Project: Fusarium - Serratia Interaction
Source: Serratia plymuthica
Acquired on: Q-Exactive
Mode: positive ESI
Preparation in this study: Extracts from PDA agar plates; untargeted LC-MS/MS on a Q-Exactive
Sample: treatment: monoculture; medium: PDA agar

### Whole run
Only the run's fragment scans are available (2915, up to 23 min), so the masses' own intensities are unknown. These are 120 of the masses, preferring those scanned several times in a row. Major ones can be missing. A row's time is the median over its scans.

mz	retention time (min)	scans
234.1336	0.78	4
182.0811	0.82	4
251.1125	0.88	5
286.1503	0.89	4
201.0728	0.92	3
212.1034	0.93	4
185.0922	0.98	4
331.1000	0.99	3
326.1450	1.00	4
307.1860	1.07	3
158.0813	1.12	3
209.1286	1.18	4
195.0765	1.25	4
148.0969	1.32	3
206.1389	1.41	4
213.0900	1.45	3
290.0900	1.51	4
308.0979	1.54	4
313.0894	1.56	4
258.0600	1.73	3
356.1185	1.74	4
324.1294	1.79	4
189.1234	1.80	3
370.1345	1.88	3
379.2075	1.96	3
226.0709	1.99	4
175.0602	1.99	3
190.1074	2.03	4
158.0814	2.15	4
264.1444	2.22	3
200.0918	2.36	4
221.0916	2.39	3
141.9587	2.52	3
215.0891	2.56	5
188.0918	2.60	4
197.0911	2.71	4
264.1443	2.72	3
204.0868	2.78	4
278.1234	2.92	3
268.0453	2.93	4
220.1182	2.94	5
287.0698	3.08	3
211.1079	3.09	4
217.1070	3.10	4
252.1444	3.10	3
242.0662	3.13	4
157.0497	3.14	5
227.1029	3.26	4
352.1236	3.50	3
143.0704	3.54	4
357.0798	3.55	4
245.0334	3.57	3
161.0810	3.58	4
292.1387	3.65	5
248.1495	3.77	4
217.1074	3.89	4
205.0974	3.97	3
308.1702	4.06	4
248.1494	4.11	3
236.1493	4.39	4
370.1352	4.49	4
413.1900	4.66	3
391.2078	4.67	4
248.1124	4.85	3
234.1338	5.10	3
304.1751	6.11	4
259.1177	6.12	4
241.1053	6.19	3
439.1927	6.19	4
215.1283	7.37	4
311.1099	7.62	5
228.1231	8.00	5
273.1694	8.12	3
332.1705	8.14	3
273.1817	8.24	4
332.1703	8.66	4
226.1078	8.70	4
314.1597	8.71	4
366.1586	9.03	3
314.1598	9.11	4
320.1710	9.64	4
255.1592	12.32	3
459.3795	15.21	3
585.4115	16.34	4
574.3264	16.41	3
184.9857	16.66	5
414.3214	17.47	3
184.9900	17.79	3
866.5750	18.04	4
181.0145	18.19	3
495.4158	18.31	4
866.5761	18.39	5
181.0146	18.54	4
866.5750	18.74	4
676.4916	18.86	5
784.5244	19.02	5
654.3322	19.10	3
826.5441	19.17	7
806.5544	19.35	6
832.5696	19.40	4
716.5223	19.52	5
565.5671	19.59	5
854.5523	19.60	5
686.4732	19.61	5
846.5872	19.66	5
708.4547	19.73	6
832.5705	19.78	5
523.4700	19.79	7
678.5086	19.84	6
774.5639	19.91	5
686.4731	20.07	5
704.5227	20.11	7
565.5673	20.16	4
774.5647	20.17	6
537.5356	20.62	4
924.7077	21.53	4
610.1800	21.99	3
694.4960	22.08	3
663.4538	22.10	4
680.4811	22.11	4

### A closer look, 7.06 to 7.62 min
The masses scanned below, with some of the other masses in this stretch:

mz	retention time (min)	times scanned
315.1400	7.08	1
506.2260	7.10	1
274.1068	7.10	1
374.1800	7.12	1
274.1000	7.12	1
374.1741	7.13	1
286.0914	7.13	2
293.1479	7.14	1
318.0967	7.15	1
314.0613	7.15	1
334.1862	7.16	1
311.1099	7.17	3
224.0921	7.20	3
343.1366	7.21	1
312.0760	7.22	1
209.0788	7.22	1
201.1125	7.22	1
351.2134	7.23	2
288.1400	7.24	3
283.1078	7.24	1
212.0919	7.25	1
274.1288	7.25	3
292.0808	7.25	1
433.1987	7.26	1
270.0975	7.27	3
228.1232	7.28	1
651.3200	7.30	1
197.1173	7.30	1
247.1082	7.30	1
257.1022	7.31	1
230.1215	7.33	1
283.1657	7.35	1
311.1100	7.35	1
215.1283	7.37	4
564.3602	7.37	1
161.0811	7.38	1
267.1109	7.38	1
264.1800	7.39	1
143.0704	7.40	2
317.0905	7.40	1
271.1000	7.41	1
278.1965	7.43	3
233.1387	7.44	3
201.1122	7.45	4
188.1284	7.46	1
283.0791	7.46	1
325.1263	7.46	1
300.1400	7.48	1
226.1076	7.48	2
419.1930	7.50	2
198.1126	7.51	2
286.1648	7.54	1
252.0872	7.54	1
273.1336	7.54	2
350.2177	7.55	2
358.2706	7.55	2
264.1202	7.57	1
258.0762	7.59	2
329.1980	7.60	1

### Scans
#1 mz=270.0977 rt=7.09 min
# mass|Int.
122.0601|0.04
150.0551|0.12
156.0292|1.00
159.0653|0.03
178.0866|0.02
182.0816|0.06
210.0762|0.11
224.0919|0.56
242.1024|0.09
C12H16NO6+; most likely C12H15NO6 as [M+H]+. No structure assigned. Class: Carboxylic acids and derivatives.
Chance of each structure for C12H15NO6 [M+H]+: CCC(C)C(NC(=O)c1ccc(C(=O)O)o1)C(=O)O (in silico), p=0.15; CCC(C)C(NC(=O)c1cc(=O)c(O)co1)C(=O)O (in silico), p=0.03; something else, p=0.82

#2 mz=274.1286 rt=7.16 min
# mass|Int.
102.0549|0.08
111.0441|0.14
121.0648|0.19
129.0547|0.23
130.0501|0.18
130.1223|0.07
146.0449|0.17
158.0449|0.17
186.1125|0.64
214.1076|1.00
Composition C12H20NO6+; not identified further. Class: Carboxylic acids and derivatives.

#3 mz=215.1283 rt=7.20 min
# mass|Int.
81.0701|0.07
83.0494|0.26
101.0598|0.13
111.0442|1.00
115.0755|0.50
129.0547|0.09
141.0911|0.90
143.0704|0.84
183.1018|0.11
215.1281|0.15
Composition C11H19O4+; not identified further.

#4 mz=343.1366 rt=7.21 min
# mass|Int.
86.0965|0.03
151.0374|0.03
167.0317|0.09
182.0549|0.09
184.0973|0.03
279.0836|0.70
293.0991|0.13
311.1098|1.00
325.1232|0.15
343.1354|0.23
C14H24NaO8+; most likely C14H24O8 as [M+Na]+. No structure assigned.

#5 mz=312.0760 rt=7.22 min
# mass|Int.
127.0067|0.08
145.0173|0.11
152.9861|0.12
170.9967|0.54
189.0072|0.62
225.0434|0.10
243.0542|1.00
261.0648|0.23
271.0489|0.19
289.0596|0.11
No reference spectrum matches. Formula candidates: C10H20NO6P2+, score 0.16.

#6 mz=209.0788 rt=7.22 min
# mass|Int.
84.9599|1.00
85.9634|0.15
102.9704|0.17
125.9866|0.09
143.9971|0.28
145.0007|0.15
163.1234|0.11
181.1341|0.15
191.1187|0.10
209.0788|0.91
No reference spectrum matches. Formula: undetermined.

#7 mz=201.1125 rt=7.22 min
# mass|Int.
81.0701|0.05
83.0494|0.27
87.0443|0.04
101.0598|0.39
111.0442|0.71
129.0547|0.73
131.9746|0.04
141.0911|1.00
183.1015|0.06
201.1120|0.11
Composition C10H17O4+; not identified further.

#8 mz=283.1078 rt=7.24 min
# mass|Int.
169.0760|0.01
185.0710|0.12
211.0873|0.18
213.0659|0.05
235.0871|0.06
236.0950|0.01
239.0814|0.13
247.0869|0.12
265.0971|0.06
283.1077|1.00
C16H15N2O3+; most likely C16H14N2O3 as [M+H]+. No structure assigned.

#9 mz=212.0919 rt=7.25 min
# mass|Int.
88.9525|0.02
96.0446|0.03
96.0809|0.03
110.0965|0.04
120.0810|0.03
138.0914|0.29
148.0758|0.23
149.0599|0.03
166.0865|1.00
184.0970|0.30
Composition C10H14NO4+; not identified further. Class: Carboxylic acids and derivatives.

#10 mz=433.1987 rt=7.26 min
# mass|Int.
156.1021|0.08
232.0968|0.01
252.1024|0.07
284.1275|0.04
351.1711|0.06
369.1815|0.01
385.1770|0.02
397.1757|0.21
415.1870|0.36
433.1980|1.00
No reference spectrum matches. Formula candidates: C22H29N2O7+, score 0.46. Mass differences fit H2O to 415.1870. By mass alone: 156.1021 C8H14NO2+.

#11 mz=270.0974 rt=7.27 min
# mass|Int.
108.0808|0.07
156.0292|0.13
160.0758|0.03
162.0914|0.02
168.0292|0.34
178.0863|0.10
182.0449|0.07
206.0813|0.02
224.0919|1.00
C12H16NO6+; most likely C12H15NO6 as [M+H]+. No structure assigned. Class: Carboxylic acids and derivatives.
Chance of each structure for C12H15NO6 [M+H]+: CC(C)CC(NC(=O)c1ccc(C(=O)O)o1)C(=O)O (in silico), p=0.09; CC(C)CC(C(=O)O)N1C(=O)C=C(C(=O)O)CC1=O, p=0.07; CC(C)CC(NC(=O)c1cc(=O)c(O)co1)C(=O)O (in silico), p=0.07; something else, p=0.77

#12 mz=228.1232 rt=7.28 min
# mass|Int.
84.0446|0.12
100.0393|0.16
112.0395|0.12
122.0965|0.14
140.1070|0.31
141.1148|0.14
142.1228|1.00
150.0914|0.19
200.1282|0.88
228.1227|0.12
Composition C11H18NO4+; not identified further.

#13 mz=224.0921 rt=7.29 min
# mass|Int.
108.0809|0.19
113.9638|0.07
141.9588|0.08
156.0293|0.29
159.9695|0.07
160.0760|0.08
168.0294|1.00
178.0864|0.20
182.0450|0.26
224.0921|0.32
Composition C11H14NO4+; not identified further.

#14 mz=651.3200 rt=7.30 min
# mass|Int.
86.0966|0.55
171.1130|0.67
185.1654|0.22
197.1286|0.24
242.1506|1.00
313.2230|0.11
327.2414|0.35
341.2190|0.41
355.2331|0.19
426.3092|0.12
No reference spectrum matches. Formula: undetermined. By mass alone: 171.1130 C8H15N2O2+, 86.0966 C5H12N+. Often a marker: 86.0966 (leucine or isoleucine immonium); isomers are possible.

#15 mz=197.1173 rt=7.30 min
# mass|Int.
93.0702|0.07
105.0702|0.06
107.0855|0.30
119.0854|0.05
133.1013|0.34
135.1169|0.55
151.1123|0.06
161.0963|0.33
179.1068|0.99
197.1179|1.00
Putatively Loliolide (C11H16O3, [M+H]+): CC1(C)CC(O)CC2(C)OC(=O)C=C12. (Benzofurans)

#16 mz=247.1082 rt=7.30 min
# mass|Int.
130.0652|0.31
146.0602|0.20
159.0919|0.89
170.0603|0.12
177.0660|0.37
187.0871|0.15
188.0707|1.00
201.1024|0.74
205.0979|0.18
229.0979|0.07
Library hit: N-Acetyltryptophan; C13H14N2O3; [M+H]+; O=C(O)C(Cc1c[nH]c2ccccc12)NC(C)=O. Belongs to Organic acids and derivatives / Carboxylic acids and derivatives.

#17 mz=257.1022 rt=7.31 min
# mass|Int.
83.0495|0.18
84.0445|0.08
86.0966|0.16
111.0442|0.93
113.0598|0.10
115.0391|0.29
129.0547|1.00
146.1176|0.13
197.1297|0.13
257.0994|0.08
Possibly a dimer of the ion at 129.0547. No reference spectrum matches. Formula: undetermined. Mass differences fit C6H10O4 to 111.0442. By mass alone: 129.0547 C6H9O3+, 115.0391 C5H7O3+, 111.0442 C6H7O2+, 86.0966 C5H12N+, 83.0495 C5H7O+. Often a marker: 86.0966 (leucine or isoleucine immonium); isomers are possible.

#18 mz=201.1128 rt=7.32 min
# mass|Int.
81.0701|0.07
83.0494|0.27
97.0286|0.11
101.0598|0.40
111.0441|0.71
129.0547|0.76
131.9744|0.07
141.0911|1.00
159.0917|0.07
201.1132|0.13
Composition C10H17O4+; not identified further. May be an in-source fragment.

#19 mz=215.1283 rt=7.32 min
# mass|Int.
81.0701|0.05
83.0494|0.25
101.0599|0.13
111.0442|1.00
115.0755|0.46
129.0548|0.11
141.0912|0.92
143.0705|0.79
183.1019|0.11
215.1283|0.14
Composition C11H19O4+; not identified further.

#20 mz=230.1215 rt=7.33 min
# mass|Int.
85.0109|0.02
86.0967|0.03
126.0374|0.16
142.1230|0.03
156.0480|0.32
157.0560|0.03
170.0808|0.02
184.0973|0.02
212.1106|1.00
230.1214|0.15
Composition C11H20NO2S+; not identified further.

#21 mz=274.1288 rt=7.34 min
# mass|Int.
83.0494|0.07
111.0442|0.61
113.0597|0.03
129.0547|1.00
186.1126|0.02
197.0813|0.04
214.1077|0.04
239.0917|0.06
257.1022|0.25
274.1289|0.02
Composition C12H20NO6+; not identified further.

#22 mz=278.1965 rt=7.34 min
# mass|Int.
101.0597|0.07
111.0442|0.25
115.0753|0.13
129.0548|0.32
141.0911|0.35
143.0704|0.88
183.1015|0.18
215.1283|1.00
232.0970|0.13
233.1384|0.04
Tentative composition C13H28NO5+.

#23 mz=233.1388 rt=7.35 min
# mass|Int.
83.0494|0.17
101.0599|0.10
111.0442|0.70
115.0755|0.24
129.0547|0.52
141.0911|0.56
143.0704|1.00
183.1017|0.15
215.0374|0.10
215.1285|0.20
C11H21O5+; most likely C11H20O5 as [M+H]+. No structure assigned.

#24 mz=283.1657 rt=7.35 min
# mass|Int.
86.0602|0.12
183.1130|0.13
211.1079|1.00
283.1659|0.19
C14H23N2O4+; most likely C14H22N2O4 as [M+H]+. No structure assigned.
Chance of each structure for C14H22N2O4 [M+H]+: C=CCCOCCN1C(=O)NC(=O)C(CC)(CC)C1=O, p=0.15; CCC1(CC)C(=O)NC(=O)N(CCOCC2CC2)C1=O, p=0.06; something else, p=0.79

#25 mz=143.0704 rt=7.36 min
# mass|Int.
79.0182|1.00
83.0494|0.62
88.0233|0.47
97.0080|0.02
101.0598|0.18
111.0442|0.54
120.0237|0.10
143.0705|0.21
Composition C7H11O3+; not identified further.
Chance of each structure for C7H10O3 [M+H]+: 4,4-dimethoxycyclopent-2-en-1-one, COC1(OC)C=CC(=O)C1, p=0.13; 3,4-dimethoxycyclopent-2-en-1-one, COC1=CC(=O)CC1OC, p=0.11; 3,5-dimethoxycyclopent-2-en-1-one, COC1=CC(=O)C(OC)C1, p=0.03; something else, p=0.73

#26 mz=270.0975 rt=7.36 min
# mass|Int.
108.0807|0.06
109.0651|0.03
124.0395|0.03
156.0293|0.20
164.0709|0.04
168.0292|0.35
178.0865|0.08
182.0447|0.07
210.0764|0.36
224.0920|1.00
C12H16NO6+; most likely C12H15NO6 as [M+H]+. No structure assigned. Class: Carboxylic acids and derivatives.
Chance of each structure for C12H15NO6 [M+H]+: CC(C)CC(NC(=O)c1ccc(C(=O)O)o1)C(=O)O (in silico), p=0.09; CC(C)CC(C(=O)O)N1C(=O)C=C(C(=O)O)CC1=O, p=0.07; CC(C)CC(NC(=O)c1cc(=O)c(O)co1)C(=O)O (in silico), p=0.07; something else, p=0.77

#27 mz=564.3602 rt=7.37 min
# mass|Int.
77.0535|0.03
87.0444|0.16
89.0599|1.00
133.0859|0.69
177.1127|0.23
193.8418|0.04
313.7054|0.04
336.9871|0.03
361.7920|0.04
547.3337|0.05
[M+NH4]+ of C24H50O13. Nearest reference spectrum dodecaethylene glycol, OCCOCCOCCOCCOCCOCCOCCOCCOCCOCCOCCOCCO; the fit is partial, so an isomer is as likely. (Organooxygen compounds)

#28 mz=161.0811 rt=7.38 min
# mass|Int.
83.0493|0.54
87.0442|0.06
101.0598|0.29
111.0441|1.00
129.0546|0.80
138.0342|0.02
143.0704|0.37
C7H13O4+; most likely C7H12O4 as [M+H]+. No structure assigned.
Chance of each structure for C7H12O4 [M+H]+: Methyl hexanedioate, COC(=O)CCCCC(=O)O, p=0.13; pimelic acid, O=C(O)CCCCCC(=O)O, p=0.05; something else, p=0.82

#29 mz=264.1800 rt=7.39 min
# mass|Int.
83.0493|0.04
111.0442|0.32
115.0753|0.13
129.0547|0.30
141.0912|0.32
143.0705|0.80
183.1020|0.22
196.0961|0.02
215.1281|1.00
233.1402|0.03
C12H26NO5+; most likely C12H22O5 as [M+NH4]+. No structure assigned.

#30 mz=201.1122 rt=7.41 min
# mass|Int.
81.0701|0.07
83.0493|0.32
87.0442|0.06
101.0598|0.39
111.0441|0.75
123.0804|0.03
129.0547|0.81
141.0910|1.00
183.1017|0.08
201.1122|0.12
Composition C10H17O4+; not identified further. May be an in-source fragment.

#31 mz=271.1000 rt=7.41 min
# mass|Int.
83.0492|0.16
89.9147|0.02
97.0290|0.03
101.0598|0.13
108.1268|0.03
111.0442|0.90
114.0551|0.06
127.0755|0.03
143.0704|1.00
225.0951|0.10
Tentative composition C12H16NO6+. The selected precursor is its M+1 isotope peak.

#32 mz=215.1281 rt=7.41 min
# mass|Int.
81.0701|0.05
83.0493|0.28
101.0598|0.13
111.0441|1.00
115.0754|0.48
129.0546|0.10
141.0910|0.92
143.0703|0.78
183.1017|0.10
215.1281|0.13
Appears at about the same time as scan 23, and together they fit one molecule, C11H20O5, as [M+H]+ there and [M+H-H2O]+ here. The ion is then C11H19O4+.

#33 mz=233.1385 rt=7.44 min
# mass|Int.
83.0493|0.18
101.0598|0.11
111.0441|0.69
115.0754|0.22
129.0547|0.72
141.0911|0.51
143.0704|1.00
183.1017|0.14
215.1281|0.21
C11H21O5+; most likely C11H20O5 as [M+H]+. No structure assigned.

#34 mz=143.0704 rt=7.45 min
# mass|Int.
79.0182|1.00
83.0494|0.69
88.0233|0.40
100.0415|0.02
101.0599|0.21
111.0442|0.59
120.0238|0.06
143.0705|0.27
Appears at about the same time as scan 28, and the two masses fit one molecule, C7H12O4, as [M+H]+ there and [M+H-H2O]+ here. So this ion is probably C7H11O3+.
Chance of each structure for C7H10O3 [M+H]+: 4,4-dimethoxycyclopent-2-en-1-one, COC1(OC)C=CC(=O)C1, p=0.13; 3,4-dimethoxycyclopent-2-en-1-one, COC1=CC(=O)CC1OC, p=0.11; 3,5-dimethoxycyclopent-2-en-1-one, COC1=CC(=O)C(OC)C1, p=0.03; something else, p=0.73

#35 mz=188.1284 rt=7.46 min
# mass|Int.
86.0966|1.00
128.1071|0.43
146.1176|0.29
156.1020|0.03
C9H18NO3+; most likely C9H17NO3 as [M+H]+. No structure assigned. Class: Carboxylic acids and derivatives.

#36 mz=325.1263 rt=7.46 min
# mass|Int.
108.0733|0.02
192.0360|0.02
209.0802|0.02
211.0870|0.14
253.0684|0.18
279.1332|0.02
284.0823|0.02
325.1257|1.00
Tentative composition C14H22NaO7+. Another ion of the same compound would help confirm this.

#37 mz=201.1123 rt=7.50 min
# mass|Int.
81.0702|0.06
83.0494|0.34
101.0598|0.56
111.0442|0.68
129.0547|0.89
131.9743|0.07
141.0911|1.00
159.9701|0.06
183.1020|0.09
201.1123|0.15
Composition C10H17O4+; not identified further.

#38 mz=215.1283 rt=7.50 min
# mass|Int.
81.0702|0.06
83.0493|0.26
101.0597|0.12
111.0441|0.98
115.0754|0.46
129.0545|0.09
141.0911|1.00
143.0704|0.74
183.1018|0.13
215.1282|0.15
Comes out with scan 23, and together they fit one molecule, C11H20O5, as [M+H]+ there and [M+H-H2O]+ here. So this ion is probably C11H19O4+.

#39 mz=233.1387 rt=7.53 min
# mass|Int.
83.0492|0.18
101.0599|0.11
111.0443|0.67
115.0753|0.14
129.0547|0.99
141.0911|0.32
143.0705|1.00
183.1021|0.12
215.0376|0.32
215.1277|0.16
C11H21O5+; most likely C11H20O5 as [M+H]+. No structure assigned.

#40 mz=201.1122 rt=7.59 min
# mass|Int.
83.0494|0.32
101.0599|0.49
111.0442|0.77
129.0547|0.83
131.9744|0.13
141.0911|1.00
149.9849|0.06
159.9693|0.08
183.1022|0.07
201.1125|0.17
Composition C10H17O4+; not identified further.

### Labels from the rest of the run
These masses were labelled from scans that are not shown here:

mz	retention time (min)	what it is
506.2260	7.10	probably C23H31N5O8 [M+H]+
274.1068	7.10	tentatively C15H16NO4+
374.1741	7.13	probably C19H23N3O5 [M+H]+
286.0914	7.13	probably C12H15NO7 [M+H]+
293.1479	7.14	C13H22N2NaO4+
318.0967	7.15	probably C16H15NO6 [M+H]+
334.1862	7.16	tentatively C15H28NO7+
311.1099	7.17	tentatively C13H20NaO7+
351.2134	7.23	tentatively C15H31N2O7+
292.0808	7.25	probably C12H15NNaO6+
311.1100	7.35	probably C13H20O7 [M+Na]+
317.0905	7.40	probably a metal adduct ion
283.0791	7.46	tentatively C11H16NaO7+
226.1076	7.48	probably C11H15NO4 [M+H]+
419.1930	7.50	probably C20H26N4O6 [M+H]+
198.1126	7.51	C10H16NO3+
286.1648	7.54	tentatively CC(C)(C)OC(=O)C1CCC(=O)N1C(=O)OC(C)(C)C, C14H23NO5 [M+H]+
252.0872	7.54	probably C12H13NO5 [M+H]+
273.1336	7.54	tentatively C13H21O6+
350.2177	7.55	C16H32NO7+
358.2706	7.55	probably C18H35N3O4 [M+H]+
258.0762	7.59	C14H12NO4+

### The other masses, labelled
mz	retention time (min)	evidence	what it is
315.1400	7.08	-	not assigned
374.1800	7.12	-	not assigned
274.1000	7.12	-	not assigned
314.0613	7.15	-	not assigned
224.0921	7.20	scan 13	C11H14NO4+
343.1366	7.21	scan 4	probably C14H24O8 [M+Na]+
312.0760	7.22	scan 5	not assigned
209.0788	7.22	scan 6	not assigned
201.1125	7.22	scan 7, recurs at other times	C10H17O4+ (perhaps background, or a peak's tail)
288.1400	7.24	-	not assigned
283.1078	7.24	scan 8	probably C16H14N2O3 [M+H]+
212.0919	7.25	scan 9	C10H14NO4+
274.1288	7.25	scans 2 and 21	C12H20NO6+
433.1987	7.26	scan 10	not assigned
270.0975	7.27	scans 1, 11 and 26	probably C12H15NO6 [M+H]+
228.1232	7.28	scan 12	C11H18NO4+
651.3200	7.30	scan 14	not assigned
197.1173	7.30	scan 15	putatively Loliolide, C11H16O3 [M+H]+
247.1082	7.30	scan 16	putatively N-Acetyltryptophan, C13H14N2O3 [M+H]+
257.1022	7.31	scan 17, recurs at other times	not assigned (perhaps background, or a peak's tail)
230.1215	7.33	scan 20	C11H20NO2S+
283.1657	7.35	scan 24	probably C14H22N2O4 [M+H]+
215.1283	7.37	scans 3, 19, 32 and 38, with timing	probably [M+H-H2O]+ of the molecule that gives 233.1387 (C11H20O5)
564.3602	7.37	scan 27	tentatively dodecaethylene glycol or an isomer, C24H50O13 [M+NH4]+, usually a lab contaminant
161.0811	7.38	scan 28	probably C7H12O4 [M+H]+
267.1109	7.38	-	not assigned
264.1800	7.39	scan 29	probably C12H22O5 [M+NH4]+
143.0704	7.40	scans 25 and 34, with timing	probably [M+H-H2O]+ of the molecule that gives 161.0811 (C7H12O4)
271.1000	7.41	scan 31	perhaps an isotope peak of C12H16NO6+
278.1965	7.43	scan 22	tentatively C13H28NO5+
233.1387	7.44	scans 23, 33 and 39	probably C11H20O5 [M+H]+
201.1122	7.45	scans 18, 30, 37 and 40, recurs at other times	C10H17O4+ (perhaps background, or a peak's tail)
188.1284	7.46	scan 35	probably C9H17NO3 [M+H]+
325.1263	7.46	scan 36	tentatively C14H22NaO7+
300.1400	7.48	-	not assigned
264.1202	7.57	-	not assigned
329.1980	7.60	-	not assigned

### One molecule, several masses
- At 7.38 min, 2 masses probably come from one molecule, C7H12O4: 161.0811 [M+H]+ and 143.0704 [M+H-H2O]+.
- At 7.44 min, 2 masses probably come from one molecule, C11H20O5: 233.1387 [M+H]+ and 215.1283 [M+H-H2O]+.